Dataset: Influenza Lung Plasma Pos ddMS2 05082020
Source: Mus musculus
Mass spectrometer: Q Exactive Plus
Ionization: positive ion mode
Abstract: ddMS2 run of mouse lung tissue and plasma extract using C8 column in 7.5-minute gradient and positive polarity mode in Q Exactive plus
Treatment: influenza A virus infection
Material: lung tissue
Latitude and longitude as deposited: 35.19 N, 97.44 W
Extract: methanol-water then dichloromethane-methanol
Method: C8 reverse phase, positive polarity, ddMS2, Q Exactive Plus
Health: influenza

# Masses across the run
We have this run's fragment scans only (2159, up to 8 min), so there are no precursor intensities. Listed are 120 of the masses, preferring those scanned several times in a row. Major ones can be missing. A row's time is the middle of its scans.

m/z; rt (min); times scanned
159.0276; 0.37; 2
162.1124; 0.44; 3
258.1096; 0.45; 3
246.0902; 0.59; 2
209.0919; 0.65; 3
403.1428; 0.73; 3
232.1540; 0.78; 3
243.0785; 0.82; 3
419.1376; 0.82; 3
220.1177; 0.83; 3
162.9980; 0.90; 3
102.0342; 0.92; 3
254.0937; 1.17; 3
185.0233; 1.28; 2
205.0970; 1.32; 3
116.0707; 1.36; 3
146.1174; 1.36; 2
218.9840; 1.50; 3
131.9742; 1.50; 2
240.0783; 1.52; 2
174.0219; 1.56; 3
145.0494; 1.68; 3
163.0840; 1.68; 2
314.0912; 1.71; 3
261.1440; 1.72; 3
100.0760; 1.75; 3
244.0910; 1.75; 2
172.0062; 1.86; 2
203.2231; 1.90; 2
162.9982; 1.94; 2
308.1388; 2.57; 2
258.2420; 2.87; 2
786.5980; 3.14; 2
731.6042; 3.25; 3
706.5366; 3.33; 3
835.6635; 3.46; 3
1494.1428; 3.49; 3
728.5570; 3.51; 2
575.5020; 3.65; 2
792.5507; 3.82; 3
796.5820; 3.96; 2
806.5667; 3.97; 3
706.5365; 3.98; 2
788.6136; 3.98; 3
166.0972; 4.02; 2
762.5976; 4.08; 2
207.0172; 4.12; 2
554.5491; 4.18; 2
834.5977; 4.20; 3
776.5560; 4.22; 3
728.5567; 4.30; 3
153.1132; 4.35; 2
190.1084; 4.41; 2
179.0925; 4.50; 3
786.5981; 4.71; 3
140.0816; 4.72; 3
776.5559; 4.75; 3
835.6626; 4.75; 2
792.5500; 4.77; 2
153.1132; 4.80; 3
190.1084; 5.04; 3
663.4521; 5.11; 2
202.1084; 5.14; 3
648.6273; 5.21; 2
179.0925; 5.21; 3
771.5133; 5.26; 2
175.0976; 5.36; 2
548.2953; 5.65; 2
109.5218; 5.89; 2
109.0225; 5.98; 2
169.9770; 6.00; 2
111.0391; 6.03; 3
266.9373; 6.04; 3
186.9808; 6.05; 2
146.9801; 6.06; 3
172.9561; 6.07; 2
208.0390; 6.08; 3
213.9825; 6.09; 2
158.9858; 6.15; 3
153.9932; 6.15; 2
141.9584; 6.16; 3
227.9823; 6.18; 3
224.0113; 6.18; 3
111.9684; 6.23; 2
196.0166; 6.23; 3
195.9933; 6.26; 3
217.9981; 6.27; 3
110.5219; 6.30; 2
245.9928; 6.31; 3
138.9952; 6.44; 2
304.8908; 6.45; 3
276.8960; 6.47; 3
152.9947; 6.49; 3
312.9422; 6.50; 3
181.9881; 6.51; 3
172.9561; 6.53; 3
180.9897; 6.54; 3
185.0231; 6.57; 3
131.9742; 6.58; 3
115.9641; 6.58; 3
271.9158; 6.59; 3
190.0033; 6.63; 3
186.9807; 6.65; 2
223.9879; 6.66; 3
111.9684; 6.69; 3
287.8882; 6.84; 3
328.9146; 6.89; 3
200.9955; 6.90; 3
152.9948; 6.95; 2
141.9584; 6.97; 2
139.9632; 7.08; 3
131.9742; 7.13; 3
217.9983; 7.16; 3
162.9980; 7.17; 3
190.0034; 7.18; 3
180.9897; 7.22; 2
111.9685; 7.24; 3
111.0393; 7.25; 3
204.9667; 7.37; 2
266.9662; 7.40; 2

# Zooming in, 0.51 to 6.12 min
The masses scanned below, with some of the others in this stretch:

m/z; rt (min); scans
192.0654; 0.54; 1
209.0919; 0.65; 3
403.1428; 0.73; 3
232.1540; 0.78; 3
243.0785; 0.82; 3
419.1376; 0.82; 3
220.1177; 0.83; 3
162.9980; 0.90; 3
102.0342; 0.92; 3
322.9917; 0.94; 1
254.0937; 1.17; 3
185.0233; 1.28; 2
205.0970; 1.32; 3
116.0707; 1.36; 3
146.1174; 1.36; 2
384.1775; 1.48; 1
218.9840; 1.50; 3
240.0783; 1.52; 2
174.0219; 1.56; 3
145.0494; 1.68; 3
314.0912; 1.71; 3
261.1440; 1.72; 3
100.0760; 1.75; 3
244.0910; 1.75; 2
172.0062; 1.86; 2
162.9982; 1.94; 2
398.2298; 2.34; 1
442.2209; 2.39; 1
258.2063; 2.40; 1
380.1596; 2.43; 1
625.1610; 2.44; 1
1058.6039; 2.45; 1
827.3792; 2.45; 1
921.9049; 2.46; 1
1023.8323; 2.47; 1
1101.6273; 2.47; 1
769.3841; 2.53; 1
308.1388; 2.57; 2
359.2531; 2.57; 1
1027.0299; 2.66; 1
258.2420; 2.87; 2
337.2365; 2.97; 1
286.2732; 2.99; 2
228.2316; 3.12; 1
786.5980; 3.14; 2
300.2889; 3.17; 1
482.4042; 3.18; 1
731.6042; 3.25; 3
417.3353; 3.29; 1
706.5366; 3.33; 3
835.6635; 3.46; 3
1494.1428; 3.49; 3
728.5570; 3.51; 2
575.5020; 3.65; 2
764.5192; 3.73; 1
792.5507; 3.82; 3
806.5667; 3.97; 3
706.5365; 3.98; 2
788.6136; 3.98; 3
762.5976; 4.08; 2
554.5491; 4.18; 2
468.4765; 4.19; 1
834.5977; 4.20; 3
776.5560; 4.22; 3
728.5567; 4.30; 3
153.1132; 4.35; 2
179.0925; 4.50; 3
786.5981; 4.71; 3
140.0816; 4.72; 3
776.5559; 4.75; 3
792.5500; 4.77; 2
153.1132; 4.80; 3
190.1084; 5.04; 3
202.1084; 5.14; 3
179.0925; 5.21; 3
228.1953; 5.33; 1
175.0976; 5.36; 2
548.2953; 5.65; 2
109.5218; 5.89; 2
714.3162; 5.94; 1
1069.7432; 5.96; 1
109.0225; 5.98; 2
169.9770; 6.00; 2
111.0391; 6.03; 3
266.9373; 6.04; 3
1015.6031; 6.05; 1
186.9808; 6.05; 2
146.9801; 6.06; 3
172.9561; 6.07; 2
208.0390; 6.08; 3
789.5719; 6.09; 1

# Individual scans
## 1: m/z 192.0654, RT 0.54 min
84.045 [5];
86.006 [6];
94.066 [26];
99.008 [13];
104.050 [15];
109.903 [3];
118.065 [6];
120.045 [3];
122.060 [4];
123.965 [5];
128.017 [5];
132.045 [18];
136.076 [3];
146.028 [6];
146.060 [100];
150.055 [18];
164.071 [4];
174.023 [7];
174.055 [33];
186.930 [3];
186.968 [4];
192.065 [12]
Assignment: Ion formula C10H10NO3+; adduct and structure open. Possibly formed in the source. (p = 1.00).
Assigned peaks:
  84.045 C4H6NO+ (loss of C6H4O2)
  94.066 C6H8N+ (loss of C4H2O3)
  99.008 C4H3O3+ (loss of C6H7N)
  104.050 C7H6N+ (loss of C3H4O3)
  118.065 C8H8N+ (loss of C2H2O3)
  132.045 C8H6NO+ (loss of C2H4O2)
  146.060 C9H8NO+ (loss of CH2O2)
  150.055 C8H8NO2+ (loss of C2H2O)
  164.071 C9H10NO2+ (loss of CO)
  174.055 C10H8NO2+ (loss of H2O)
  192.065 C10H10NO3+ precursor

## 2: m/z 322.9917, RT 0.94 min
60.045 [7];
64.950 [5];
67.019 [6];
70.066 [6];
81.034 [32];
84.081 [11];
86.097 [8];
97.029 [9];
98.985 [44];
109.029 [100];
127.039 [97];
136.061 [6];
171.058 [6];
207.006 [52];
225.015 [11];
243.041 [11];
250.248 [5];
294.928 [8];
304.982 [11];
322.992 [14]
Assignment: Precursor loses H3PO4 to 225.015. Low-mass fragments fit 109.029 C6H5O2+, 97.029 C5H5O2+, 86.097 C5H12N+, 84.081 C5H10N+, 81.034 C5H5O+, 70.066 C4H8N+, 67.019 C4H3O+, 60.045 C2H6NO+.

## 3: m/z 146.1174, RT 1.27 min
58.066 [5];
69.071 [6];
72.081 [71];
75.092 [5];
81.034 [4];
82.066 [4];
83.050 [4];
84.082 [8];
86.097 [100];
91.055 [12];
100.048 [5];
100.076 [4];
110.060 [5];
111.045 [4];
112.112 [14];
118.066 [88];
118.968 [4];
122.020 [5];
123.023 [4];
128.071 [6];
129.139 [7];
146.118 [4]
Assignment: Ion formula C7H16NO2+; adduct and structure open. (p = 1.00). Class: Carboxylic acids and derivatives.
Assigned peaks:
  58.066 C3H8N+ (loss of C4H8O2)
  69.071 C5H9+ (loss of C2H7NO2)
  72.081 C4H10N+ (loss of C3H6O2)
  84.082 C5H10N+ (loss of C2H6O2)
  86.097 C5H12N+ (loss of C2H4O2)
  146.118 C7H16NO2+ precursor

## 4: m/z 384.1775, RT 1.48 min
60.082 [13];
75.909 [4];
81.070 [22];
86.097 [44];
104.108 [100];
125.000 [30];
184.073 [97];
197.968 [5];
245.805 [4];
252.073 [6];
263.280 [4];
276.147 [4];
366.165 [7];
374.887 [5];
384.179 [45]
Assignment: Tentatively the lipid LPC 7:1;O (C15H30NO8P, [M+H]+). (p = 0.84).
Assigned peaks:
  60.082 C3H10N+
  81.070 C6H9+
  86.097 C5H12N+
  104.108 C5H14NO+
  125.000 C2H6O4P+
  184.073 C5H15NO4P+
  384.179 C15H31NO8P+ precursor

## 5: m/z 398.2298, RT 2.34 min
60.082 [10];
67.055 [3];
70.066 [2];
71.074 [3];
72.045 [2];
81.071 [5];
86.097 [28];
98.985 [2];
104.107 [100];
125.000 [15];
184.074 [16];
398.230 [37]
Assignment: Likely the lipid LPC 9:0 (C17H36NO7P, [M+H]+). (p = 0.73).
Assigned peaks:
  60.082 C3H10N+
  81.071 C6H9+
  86.097 C5H12N+
  104.107 C5H14NO+
  125.000 C2H6O4P+
  184.074 C5H15NO4P+
  398.230 C17H37NO7P+ precursor

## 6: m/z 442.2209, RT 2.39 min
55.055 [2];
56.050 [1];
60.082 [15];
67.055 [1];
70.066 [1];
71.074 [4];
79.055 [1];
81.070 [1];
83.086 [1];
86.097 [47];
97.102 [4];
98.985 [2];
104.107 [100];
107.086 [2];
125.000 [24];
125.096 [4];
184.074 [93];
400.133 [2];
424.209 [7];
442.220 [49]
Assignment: Likely formula C18H36NO9P ([M+H]+, ion C18H37NO9P+). (p = 0.91). Class: Glycerophospholipids.
Assigned peaks:
  60.082 C3H10N+
  86.097 C5H12N+
  97.102 C7H13+
  104.107 C5H14NO+
  125.000 C2H6O4P+
  125.096 C8H13O+
  184.074 C5H15NO4P+
  442.220 C18H37NO9P+ precursor

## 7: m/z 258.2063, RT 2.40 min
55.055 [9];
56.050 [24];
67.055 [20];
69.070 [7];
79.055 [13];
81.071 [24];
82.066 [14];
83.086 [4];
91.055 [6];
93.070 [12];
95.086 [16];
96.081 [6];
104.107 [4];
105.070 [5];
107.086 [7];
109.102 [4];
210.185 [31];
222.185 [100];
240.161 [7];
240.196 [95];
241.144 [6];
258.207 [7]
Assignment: Likely formula C14H27NO3 ([M+H]+, ion C14H28NO3+). (p = 0.82).
Assigned peaks:
  55.055 C4H7+
  56.050 C3H6N+
  67.055 C5H7+ (loss of C9H21NO3)
  69.070 C5H9+ (loss of C9H19NO3)
  79.055 C6H7+
  81.071 C6H9+ (loss of C8H19NO3)
  82.066 C5H8N+ (loss of C9H20O3)
  91.055 C7H7+
  93.070 C7H9+
  95.086 C7H11+ (loss of C7H17NO3)
  96.081 C6H10N+ (loss of C8H18O3)
  104.107 C5H14NO+ (loss of C9H14O2)
  105.070 C8H9+
  107.086 C8H11+
  210.185 C13H24NO+ (loss of CH4O2)
  222.185 C14H24NO+ (loss of 2 H2O)
  240.196 C14H26NO2+ (loss of H2O)
  258.207 C14H28NO3+ precursor

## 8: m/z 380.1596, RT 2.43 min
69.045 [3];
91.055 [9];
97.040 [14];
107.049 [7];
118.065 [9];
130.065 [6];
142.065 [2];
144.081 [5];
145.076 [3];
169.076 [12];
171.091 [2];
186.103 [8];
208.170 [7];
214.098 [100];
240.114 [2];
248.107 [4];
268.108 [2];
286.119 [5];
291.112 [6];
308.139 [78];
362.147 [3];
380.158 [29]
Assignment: C21H22N3O4+ fits the precursor's mass; [M+H]+ of C21H21N3O4. Structure not assigned.
Assigned peaks:
  91.055 C7H7+
  97.040 C4H5N2O+
  107.049 C7H7O+
  118.065 C8H8N+
  130.065 C9H8N+
  144.081 C10H10N+
  169.076 C11H9N2+
  186.103 C11H12N3+ (loss of C10H10O4)
  214.098 C12H12N3O+ (loss of C9H10O3)
  286.119 C15H16N3O3+ (loss of C6H6O)
  308.139 C18H18N3O2+ (loss of C3H4O2)
  380.158 C21H22N3O4+ precursor

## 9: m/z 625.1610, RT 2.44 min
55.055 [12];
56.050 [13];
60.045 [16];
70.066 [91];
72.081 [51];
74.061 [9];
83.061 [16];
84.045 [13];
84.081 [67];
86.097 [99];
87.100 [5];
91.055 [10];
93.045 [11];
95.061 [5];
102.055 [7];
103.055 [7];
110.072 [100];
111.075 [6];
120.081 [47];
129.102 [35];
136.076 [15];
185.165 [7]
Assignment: Low-mass fragments fit 136.076 C8H10NO+, 120.081 C8H10N+, 110.072 C5H8N3+, 103.055 C8H7+, 102.055 C4H8NO2+, 93.045 C5H5N2+, 91.055 C7H7+, 86.097 C5H12N+, 84.081 C5H10N+, 84.045 C4H6NO+, 83.061 C4H7N2+, 74.061 C3H8NO+, 72.081 C4H10N+, 70.066 C4H8N+, 60.045 C2H6NO+, 56.050 C3H6N+, 55.055 C4H7+. Often a marker: 136.076 (tyrosine immonium), 120.081 (phenylalanine immonium), 110.072 (histidine immonium); isomers are possible.

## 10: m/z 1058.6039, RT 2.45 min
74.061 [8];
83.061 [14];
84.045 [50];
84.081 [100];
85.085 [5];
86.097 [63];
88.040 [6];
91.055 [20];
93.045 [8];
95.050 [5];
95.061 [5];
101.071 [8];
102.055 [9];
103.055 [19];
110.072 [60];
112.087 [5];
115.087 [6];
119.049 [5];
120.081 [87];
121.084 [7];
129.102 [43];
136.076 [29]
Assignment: Low-mass fragments fit 120.081 C8H10N+, 115.087 C5H11N2O+, 112.087 C5H10N3+, 110.072 C5H8N3+, 103.055 C8H7+, 102.055 C4H8NO2+, 101.071 C4H9N2O+, 93.045 C5H5N2+, 91.055 C7H7+, 88.040 C3H6NO2+, 86.097 C5H12N+, 84.081 C5H10N+, 84.045 C4H6NO+, 83.061 C4H7N2+, 74.061 C3H8NO+. Often a marker: 120.081 (phenylalanine immonium), 110.072 (histidine immonium), 91.055 (benzyl or tropylium); isomers are possible.

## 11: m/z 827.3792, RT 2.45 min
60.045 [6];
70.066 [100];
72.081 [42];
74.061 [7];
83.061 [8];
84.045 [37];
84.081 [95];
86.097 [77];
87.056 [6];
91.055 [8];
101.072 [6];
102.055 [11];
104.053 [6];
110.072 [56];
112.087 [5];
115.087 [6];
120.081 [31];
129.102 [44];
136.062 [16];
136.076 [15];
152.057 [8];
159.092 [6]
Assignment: Low-mass fragments fit 136.076 C8H10NO+, 120.081 C8H10N+, 115.087 C5H11N2O+, 112.087 C5H10N3+, 110.072 C5H8N3+, 102.055 C4H8NO2+, 101.072 C4H9N2O+, 91.055 C7H7+, 87.056 C3H7N2O+, 86.097 C5H12N+, 84.081 C5H10N+, 84.045 C4H6NO+, 83.061 C4H7N2+, 74.061 C3H8NO+, 72.081 C4H10N+, 70.066 C4H8N+, 60.045 C2H6NO+. Often a marker: 136.076 (tyrosine immonium), 120.081 (phenylalanine immonium), 110.072 (histidine immonium); isomers are possible.

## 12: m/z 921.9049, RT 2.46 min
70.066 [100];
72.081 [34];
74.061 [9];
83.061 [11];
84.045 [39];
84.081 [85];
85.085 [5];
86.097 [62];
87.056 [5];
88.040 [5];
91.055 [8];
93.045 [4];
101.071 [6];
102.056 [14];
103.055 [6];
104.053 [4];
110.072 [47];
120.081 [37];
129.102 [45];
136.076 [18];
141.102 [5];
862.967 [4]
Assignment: Low-mass fragments fit 136.076 C8H10NO+, 120.081 C8H10N+, 110.072 C5H8N3+, 103.055 C8H7+, 102.056 C4H8NO2+, 101.071 C4H9N2O+, 91.055 C7H7+, 86.097 C5H12N+, 84.081 C5H10N+, 84.045 C4H6NO+, 83.061 C4H7N2+, 74.061 C3H8NO+, 72.081 C4H10N+, 70.066 C4H8N+. Often a marker: 136.076 (tyrosine immonium), 120.081 (phenylalanine immonium), 110.072 (histidine immonium); isomers are possible.

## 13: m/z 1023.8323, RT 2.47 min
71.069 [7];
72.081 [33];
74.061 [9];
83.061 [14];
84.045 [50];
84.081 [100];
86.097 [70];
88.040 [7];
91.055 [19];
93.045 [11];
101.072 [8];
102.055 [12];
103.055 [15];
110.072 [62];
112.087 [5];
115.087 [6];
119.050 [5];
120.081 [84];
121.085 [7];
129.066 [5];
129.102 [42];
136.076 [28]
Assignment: Low-mass fragments fit 136.076 C8H10NO+, 120.081 C8H10N+, 115.087 C5H11N2O+, 110.072 C5H8N3+, 103.055 C8H7+, 102.055 C4H8NO2+, 101.072 C4H9N2O+, 93.045 C5H5N2+, 91.055 C7H7+, 88.040 C3H6NO2+, 86.097 C5H12N+, 84.081 C5H10N+, 84.045 C4H6NO+, 83.061 C4H7N2+, 74.061 C3H8NO+, 72.081 C4H10N+. Often a marker: 136.076 (tyrosine immonium), 120.081 (phenylalanine immonium), 110.072 (histidine immonium); isomers are possible.

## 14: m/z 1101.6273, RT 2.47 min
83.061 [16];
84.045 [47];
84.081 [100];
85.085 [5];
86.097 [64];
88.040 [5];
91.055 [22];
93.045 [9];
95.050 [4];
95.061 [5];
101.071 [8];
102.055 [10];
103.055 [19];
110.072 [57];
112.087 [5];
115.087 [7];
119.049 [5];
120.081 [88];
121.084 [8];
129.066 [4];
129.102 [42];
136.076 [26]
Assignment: Low-mass fragments fit 120.081 C8H10N+, 115.087 C5H11N2O+, 112.087 C5H10N3+, 110.072 C5H8N3+, 103.055 C8H7+, 102.055 C4H8NO2+, 101.071 C4H9N2O+, 93.045 C5H5N2+, 91.055 C7H7+, 88.040 C3H6NO2+, 86.097 C5H12N+, 84.081 C5H10N+, 84.045 C4H6NO+, 83.061 C4H7N2+. Often a marker: 120.081 (phenylalanine immonium), 110.072 (histidine immonium), 91.055 (benzyl or tropylium); isomers are possible.

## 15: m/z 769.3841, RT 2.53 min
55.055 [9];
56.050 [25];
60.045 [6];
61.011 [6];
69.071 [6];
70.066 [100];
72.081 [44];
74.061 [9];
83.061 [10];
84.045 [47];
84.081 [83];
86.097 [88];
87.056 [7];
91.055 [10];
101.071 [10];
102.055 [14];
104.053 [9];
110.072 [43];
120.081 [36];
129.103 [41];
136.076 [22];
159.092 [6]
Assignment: Low-mass fragments fit 159.092 C10H11N2+, 129.103 C6H13N2O+, 120.081 C8H10N+, 110.072 C5H8N3+, 102.055 C4H8NO2+, 101.071 C4H9N2O+, 91.055 C7H7+, 87.056 C3H7N2O+, 86.097 C5H12N+, 84.081 C5H10N+, 84.045 C4H6NO+, 83.061 C4H7N2+, 74.061 C3H8NO+, 72.081 C4H10N+, 70.066 C4H8N+, 69.071 C5H9+, 60.045 C2H6NO+, 56.050 C3H6N+, 55.055 C4H7+. Often a marker: 120.081 (phenylalanine immonium), 110.072 (histidine immonium), 86.097 (leucine or isoleucine immonium); isomers are possible.

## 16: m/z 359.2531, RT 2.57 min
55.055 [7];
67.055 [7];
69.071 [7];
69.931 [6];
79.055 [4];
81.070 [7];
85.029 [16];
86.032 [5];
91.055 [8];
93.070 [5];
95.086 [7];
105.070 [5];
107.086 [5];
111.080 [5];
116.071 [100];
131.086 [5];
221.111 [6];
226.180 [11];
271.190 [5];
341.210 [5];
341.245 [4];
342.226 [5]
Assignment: Likely formula C18H34N2O5 ([M+H]+, ion C18H35N2O5+). (p = 0.87).
Ranked candidates for C18H34N2O5 [M+H]+:
  NCCCC(NC(=O)CCCCCCCCCCCC(=O)O)C(=O)O (in silico), p=0.19
  none of these, p=0.81
Assigned peaks:
  55.055 C4H7+
  67.055 C5H7+
  69.071 C5H9+
  79.055 C6H7+
  81.070 C6H9+
  85.029 C4H5O2+
  91.055 C7H7+
  93.070 C7H9+
  95.086 C7H11+
  105.070 C8H9+
  107.086 C8H11+
  111.080 C7H11O+
  116.071 C5H10NO2+
  131.086 C10H11+
  226.180 C13H24NO2+ (loss of C5H11NO3)
  271.190 C15H27O4+ (loss of C3H8N2O)
  341.245 C18H33N2O4+ (loss of H2O)

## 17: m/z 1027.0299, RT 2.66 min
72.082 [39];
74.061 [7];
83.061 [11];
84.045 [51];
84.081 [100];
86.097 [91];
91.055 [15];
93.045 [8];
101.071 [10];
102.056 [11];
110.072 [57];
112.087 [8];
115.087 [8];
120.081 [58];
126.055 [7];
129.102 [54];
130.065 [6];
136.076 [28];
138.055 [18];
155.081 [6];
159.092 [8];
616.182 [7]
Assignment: Low-mass fragments fit 159.092 C10H11N2+, 130.065 C9H8N+, 120.081 C8H10N+, 115.087 C5H11N2O+, 112.087 C5H10N3+, 110.072 C5H8N3+, 102.056 C4H8NO2+, 101.071 C4H9N2O+, 93.045 C5H5N2+, 91.055 C7H7+, 86.097 C5H12N+, 84.081 C5H10N+, 84.045 C4H6NO+, 83.061 C4H7N2+, 74.061 C3H8NO+, 72.082 C4H10N+. Often a marker: 120.081 (phenylalanine immonium), 110.072 (histidine immonium), 91.055 (benzyl or tropylium); isomers are possible.

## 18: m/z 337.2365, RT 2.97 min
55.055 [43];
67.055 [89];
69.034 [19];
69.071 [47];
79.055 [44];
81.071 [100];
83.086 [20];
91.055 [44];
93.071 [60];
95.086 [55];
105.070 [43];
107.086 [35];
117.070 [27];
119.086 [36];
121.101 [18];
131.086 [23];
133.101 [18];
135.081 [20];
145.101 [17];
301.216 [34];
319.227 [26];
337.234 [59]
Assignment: Formula C20H34O5, ion [M+H-H2O]+. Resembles alprostadil (CCCCCC(O)C=CC1C(O)CC(=O)C1CCCCCCC(=O)O) but not peak for peak; possibly an isomer. Belongs to Lipids and lipid-like molecules > Fatty Acyls.
Assigned peaks:
  55.055 C4H7+
  67.055 C5H7+
  69.071 C5H9+
  79.055 C6H7+
  81.071 C6H9+
  83.086 C6H11+
  91.055 C7H7+
  93.071 C7H9+
  95.086 C7H11+
  105.070 C8H9+
  107.086 C8H11+
  117.070 C9H9+
  119.086 C9H11+
  121.101 C9H13+
  131.086 C10H11+
  133.101 C10H13+
  145.101 C11H13+ (loss of C9H20O4)
  301.216 C20H29O2+ (loss of 2 H2O)
  319.227 C20H31O3+ (loss of H2O)

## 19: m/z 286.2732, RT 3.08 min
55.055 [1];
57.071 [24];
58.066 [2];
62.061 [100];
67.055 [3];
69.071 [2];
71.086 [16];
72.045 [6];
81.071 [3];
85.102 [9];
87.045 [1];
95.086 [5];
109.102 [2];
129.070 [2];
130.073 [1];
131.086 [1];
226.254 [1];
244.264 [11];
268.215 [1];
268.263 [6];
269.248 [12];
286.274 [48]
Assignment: Putatively Pentadecanoyl Ethanolamide (C17H35NO2, [M+H]+): C(CCCCCCCCCCC)CCC(=O)NCCO Lipid shorthand: NAE 15:0. Branching and double-bond position are not determined by this spectrum.
Assigned peaks:
  55.055 C4H7+
  57.071 C4H9+
  62.061 C2H8NO+
  67.055 C5H7+
  69.071 C5H9+
  71.086 C5H11+
  81.071 C6H9+
  85.102 C6H13+
  95.086 C7H11+
  109.102 C8H13+
  286.274 C17H36NO2+ precursor

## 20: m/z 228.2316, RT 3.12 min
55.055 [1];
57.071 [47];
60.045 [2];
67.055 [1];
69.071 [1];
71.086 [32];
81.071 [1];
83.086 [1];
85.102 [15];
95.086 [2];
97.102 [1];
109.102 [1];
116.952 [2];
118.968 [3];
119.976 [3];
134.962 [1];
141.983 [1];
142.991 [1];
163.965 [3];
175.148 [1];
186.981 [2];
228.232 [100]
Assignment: Ion formula C14H30NO+; adduct and structure open. (p = 1.00).
Assigned peaks:
  57.071 C4H9+ (loss of C10H21NO)
  60.045 C2H6NO+ (loss of C12H24)
  71.086 C5H11+ (loss of C9H19NO)
  85.102 C6H13+ (loss of C8H17NO)
  95.086 C7H11+
  228.232 C14H30NO+ precursor

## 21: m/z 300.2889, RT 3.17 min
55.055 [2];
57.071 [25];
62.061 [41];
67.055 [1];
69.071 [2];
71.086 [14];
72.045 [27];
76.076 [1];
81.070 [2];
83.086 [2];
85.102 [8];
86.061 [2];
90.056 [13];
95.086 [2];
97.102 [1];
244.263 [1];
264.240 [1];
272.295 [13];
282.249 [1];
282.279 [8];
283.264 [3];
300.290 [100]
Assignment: NAE 16:0, C18H37NO2, [M+H]+; N-acylethanolamine by its class-specific fragments.
Assigned peaks:
  55.055 C4H7+
  57.071 C4H9+
  62.061 C2H8NO+
  69.071 C5H9+
  71.086 C5H11+
  72.045 C3H6NO+
  81.070 C6H9+
  83.086 C6H11+
  85.102 C6H13+
  90.056 C3H8NO2+
  95.086 C7H11+
  272.295 C17H38NO+ (loss of CO)
  282.279 C18H36NO+ (loss of H2O)
  283.264 C18H35O2+ (loss of NH3)
  300.290 C18H38NO2+ precursor

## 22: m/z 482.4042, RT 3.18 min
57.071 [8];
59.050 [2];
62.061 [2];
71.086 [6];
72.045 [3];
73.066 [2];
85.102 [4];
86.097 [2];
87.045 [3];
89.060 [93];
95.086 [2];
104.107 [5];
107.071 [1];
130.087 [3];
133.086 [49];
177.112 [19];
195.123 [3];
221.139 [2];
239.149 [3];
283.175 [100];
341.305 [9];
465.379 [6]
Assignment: Likely formula C25H52O7 ([M+NH4]+, ion C25H56NO7+). (p = 0.90). Class: Organooxygen compounds.
Ranked candidates for C25H52O7 [M+NH4]+:
  CCCCCCCCCCCCCOCCOCCOCCOCCOCCOCCO, p=0.28
  CCCCCCCCCCCC(C)OCCOCCOCCOCCOCCOCCO (in silico), p=0.06
  none of these, p=0.66
Assigned peaks:
  57.071 C4H9+
  71.086 C5H11+
  283.175 C12H27O7+ (loss of C13H29N)
  465.379 C25H53O7+ (loss of NH3)

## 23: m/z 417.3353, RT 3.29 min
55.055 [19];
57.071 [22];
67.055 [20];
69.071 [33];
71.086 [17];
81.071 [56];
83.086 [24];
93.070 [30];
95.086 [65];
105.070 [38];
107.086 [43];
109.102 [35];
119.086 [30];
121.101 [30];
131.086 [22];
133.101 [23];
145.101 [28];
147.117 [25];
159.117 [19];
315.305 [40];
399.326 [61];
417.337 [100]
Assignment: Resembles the [M+H-H2O]+ spectrum of 7alpha-Hydroxycholesterol (CC(C)CCCC(C)C1CCC2C3C(O)C=C4CC(O)CCC4(C)C3CCC12C, m/z 385.3465); the precursor differs by +O2. Ion formula C27H45O3+. Likely change: two more oxygens. The link is tentative.
Assigned peaks:
  55.055 C4H7+
  57.071 C4H9+
  67.055 C5H7+
  69.071 C5H9+
  71.086 C5H11+
  81.071 C6H9+
  83.086 C6H11+
  93.070 C7H9+
  95.086 C7H11+
  105.070 C8H9+
  107.086 C8H11+
  109.102 C8H13+
  119.086 C9H11+
  121.101 C9H13+
  131.086 C10H11+
  133.101 C10H13+
  145.101 C11H13+
  147.117 C11H15+
  159.117 C12H15+
  399.326 C27H43O2+ (loss of H2O)
  417.337 C27H45O3+ precursor

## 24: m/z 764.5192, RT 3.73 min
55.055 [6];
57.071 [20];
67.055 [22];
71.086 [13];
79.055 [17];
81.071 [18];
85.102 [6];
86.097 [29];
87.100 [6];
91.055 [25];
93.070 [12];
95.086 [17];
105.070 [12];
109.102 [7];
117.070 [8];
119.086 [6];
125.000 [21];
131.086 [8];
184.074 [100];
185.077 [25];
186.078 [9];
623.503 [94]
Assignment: Ion formula C43H75NO8P+; adduct and structure open. (p = 1.00). Class: Glycerophospholipids.
Assigned peaks:
  55.055 C4H7+
  57.071 C4H9+
  67.055 C5H7+
  71.086 C5H11+
  79.055 C6H7+
  81.071 C6H9+
  85.102 C6H13+
  86.097 C5H12N+
  91.055 C7H7+
  93.070 C7H9+
  95.086 C7H11+
  105.070 C8H9+
  109.102 C8H13+
  117.070 C9H9+
  119.086 C9H11+
  125.000 C2H6O4P+
  131.086 C10H11+
  184.074 C5H15NO4P+

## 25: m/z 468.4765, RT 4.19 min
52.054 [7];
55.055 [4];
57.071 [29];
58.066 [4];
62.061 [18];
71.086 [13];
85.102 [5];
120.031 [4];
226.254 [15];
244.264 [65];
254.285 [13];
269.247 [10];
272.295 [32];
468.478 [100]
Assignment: Ion formula probably C30H62NO2+. (p = 0.67).
Ranked candidates for C30H61NO2 [M+H]+:
  NAE 28:0, CCCCCCCCCCCCCCCCCCCCCCCCCCCC(=O)NCCO, p=0.18
  none of these, p=0.82
Assigned peaks:
  55.055 C4H7+
  57.071 C4H9+
  58.066 C3H8N+
  62.061 C2H8NO+
  71.086 C5H11+
  85.102 C6H13+
  226.254 C15H32N+
  244.264 C15H34NO+
  254.285 C17H36N+
  269.247 C17H33O2+ (loss of C13H29N)
  272.295 C17H38NO+ (loss of C13H24O)
  468.478 C30H62NO2+ precursor

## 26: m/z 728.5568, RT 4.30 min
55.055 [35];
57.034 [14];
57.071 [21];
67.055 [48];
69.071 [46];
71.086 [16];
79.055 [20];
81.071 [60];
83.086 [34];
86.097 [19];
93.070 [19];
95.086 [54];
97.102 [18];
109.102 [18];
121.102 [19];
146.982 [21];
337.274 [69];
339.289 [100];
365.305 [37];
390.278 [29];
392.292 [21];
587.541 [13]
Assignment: Likely formula C41H78NO7P ([M+H]+, ion C41H79NO7P+). (p = 0.94).
Assigned peaks:
  55.055 C4H7+
  57.034 C3H5O+
  57.071 C4H9+
  67.055 C5H7+
  69.071 C5H9+
  71.086 C5H11+
  79.055 C6H7+
  81.071 C6H9+
  83.086 C6H11+
  86.097 C5H12N+
  93.070 C7H9+
  95.086 C7H11+
  97.102 C7H13+
  109.102 C8H13+
  121.102 C9H13+
  337.274 C21H37O3+
  339.289 C21H39O3+
  365.305 C23H41O3+
  390.278 C20H41NO4P+
  392.292 C24H40O4+•
  587.541 C39H71O3+ (loss of C2H8NO4P)

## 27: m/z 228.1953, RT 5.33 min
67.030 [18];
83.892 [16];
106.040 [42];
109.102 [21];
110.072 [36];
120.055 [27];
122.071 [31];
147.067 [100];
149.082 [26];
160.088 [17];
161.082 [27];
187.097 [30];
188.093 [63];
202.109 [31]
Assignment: Ion formula probably C13H26NO2+. Some main peaks are unassigned, so the spectrum may be mixed.

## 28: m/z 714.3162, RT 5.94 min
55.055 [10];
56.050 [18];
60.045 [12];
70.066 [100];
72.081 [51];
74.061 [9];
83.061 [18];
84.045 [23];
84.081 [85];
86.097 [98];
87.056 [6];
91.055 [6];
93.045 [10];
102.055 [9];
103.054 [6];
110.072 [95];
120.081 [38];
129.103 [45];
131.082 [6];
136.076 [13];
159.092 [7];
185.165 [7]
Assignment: Ranked ion formulas (unconfirmed): C43H44N3O7+, score 0.09. Low-mass fragments fit 159.092 C10H11N2+, 136.076 C8H10NO+, 131.082 C5H11N2O2+, 120.081 C8H10N+, 110.072 C5H8N3+, 103.054 C8H7+, 102.055 C4H8NO2+, 93.045 C5H5N2+, 91.055 C7H7+, 87.056 C3H7N2O+, 86.097 C5H12N+, 84.081 C5H10N+, 84.045 C4H6NO+, 83.061 C4H7N2+, 74.061 C3H8NO+, 72.081 C4H10N+, 70.066 C4H8N+, 60.045 C2H6NO+, 56.050 C3H6N+, 55.055 C4H7+. Often a marker: 120.081 (phenylalanine immonium), 110.072 (histidine immonium), 86.097 (leucine or isoleucine immonium); isomers are possible.

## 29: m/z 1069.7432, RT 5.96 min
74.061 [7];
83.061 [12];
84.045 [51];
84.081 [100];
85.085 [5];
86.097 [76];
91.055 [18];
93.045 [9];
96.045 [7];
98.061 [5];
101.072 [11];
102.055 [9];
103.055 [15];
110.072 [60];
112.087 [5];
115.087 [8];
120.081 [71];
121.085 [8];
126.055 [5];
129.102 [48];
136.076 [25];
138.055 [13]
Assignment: Low-mass fragments fit 138.055 C7H8NO2+, 120.081 C8H10N+, 115.087 C5H11N2O+, 112.087 C5H10N3+, 110.072 C5H8N3+, 103.055 C8H7+, 102.055 C4H8NO2+, 101.072 C4H9N2O+, 98.061 C5H8NO+, 96.045 C5H6NO+, 93.045 C5H5N2+, 91.055 C7H7+, 86.097 C5H12N+, 84.081 C5H10N+, 84.045 C4H6NO+, 83.061 C4H7N2+, 74.061 C3H8NO+. Often a marker: 120.081 (phenylalanine immonium), 110.072 (histidine immonium), 91.055 (benzyl or tropylium); isomers are possible.

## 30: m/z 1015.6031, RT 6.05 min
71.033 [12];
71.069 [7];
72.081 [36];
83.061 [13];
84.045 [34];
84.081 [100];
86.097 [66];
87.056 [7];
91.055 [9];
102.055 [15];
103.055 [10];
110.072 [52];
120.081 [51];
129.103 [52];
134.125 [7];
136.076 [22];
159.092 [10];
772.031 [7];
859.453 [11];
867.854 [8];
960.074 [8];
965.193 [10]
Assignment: Low-mass fragments fit 159.092 C10H11N2+, 129.103 C6H13N2O+, 120.081 C8H10N+, 110.072 C5H8N3+, 103.055 C8H7+, 102.055 C4H8NO2+, 91.055 C7H7+, 87.056 C3H7N2O+, 86.097 C5H12N+, 84.081 C5H10N+, 84.045 C4H6NO+, 83.061 C4H7N2+, 72.081 C4H10N+. Often a marker: 120.081 (phenylalanine immonium), 110.072 (histidine immonium), 86.097 (leucine or isoleucine immonium); isomers are possible.

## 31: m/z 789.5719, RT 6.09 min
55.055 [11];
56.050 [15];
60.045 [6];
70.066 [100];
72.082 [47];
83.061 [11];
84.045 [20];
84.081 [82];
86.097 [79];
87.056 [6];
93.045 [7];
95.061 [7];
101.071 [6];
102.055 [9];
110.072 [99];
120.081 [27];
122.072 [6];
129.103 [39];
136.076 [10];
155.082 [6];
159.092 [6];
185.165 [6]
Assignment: Low-mass fragments fit 159.092 C10H11N2+, 136.076 C8H10NO+, 129.103 C6H13N2O+, 122.072 C6H8N3+, 120.081 C8H10N+, 110.072 C5H8N3+, 102.055 C4H8NO2+, 101.071 C4H9N2O+, 95.061 C5H7N2+, 93.045 C5H5N2+, 87.056 C3H7N2O+, 86.097 C5H12N+, 84.081 C5H10N+, 84.045 C4H6NO+, 83.061 C4H7N2+, 72.082 C4H10N+, 70.066 C4H8N+, 60.045 C2H6NO+, 56.050 C3H6N+, 55.055 C4H7+. Often a marker: 120.081 (phenylalanine immonium), 110.072 (histidine immonium), 86.097 (leucine or isoleucine immonium); isomers are possible.

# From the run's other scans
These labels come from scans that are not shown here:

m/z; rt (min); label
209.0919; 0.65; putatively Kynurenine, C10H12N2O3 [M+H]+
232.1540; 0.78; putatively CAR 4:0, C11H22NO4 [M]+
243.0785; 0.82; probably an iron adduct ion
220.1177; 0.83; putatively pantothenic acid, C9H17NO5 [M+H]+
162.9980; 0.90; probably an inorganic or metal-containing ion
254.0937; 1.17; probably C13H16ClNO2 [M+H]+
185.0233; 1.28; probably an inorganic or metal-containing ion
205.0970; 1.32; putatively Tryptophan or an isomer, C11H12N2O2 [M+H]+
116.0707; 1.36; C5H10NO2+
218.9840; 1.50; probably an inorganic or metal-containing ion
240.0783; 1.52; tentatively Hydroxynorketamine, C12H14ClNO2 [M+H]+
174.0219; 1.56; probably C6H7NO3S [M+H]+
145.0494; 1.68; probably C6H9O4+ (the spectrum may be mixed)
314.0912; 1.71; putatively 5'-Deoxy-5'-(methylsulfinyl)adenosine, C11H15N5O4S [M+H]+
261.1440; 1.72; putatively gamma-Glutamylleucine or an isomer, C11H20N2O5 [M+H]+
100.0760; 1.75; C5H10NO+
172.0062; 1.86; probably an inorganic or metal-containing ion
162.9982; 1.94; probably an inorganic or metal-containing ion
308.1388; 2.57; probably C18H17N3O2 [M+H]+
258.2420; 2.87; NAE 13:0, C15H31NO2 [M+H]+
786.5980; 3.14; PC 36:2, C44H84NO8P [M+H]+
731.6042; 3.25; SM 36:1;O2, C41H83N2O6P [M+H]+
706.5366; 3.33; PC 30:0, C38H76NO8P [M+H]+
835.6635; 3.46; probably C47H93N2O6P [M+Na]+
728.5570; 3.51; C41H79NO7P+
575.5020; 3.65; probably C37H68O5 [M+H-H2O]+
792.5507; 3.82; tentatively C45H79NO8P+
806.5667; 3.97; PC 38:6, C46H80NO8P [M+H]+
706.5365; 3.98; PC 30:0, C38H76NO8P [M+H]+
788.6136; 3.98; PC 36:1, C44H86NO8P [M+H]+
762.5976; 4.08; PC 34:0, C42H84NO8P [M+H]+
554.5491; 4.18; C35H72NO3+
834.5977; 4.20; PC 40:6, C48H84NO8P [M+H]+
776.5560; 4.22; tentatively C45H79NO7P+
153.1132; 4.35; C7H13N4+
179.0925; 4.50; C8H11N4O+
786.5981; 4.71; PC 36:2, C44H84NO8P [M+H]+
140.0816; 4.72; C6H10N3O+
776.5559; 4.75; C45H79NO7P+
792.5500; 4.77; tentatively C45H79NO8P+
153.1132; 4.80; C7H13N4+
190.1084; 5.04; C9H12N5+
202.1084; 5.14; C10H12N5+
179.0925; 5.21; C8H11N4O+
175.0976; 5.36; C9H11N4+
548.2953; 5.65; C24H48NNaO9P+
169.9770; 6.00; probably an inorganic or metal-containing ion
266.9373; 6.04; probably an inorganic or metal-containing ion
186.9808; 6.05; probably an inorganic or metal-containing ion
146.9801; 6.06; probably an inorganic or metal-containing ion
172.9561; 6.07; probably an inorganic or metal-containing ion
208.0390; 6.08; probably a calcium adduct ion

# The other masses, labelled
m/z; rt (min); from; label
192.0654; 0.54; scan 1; C10H10NO3+
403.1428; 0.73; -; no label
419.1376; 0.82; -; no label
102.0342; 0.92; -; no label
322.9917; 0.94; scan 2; no label
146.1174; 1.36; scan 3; C7H16NO2+
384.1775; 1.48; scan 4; tentatively LPC 7:1;O, C15H30NO8P [M+H]+
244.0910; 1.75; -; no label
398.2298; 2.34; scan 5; likely LPC 9:0, C17H36NO7P [M+H]+, often an added standard
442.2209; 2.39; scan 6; probably C18H36NO9P [M+H]+
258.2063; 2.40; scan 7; probably C14H27NO3 [M+H]+
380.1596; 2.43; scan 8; probably C21H21N3O4 [M+H]+
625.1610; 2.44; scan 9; no label
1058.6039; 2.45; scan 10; no label
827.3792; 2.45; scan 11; no label
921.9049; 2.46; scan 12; no label
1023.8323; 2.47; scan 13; no label
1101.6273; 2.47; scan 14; no label
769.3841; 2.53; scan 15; no label
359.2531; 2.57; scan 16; probably C18H34N2O5 [M+H]+
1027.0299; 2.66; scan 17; no label
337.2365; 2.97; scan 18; tentatively alprostadil or an isomer, C20H34O5 [M+H-H2O]+
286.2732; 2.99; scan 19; putatively Pentadecanoyl Ethanolamide or an isomer, C17H35NO2 [M+H]+
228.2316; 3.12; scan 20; C14H30NO+
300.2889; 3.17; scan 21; NAE 16:0, C18H37NO2 [M+H]+
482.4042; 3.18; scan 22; probably C25H52O7 [M+NH4]+
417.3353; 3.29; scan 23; C27H45O3+
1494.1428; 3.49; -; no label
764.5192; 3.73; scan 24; C43H75NO8P+
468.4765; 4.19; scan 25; tentatively C30H62NO2+
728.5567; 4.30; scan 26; probably C41H78NO7P [M+H]+
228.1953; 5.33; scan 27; tentatively C13H26NO2+ (the spectrum may be mixed)
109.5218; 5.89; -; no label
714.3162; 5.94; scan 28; no label
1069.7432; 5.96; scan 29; no label
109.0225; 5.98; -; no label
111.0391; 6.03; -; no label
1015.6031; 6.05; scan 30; no label
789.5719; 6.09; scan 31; no label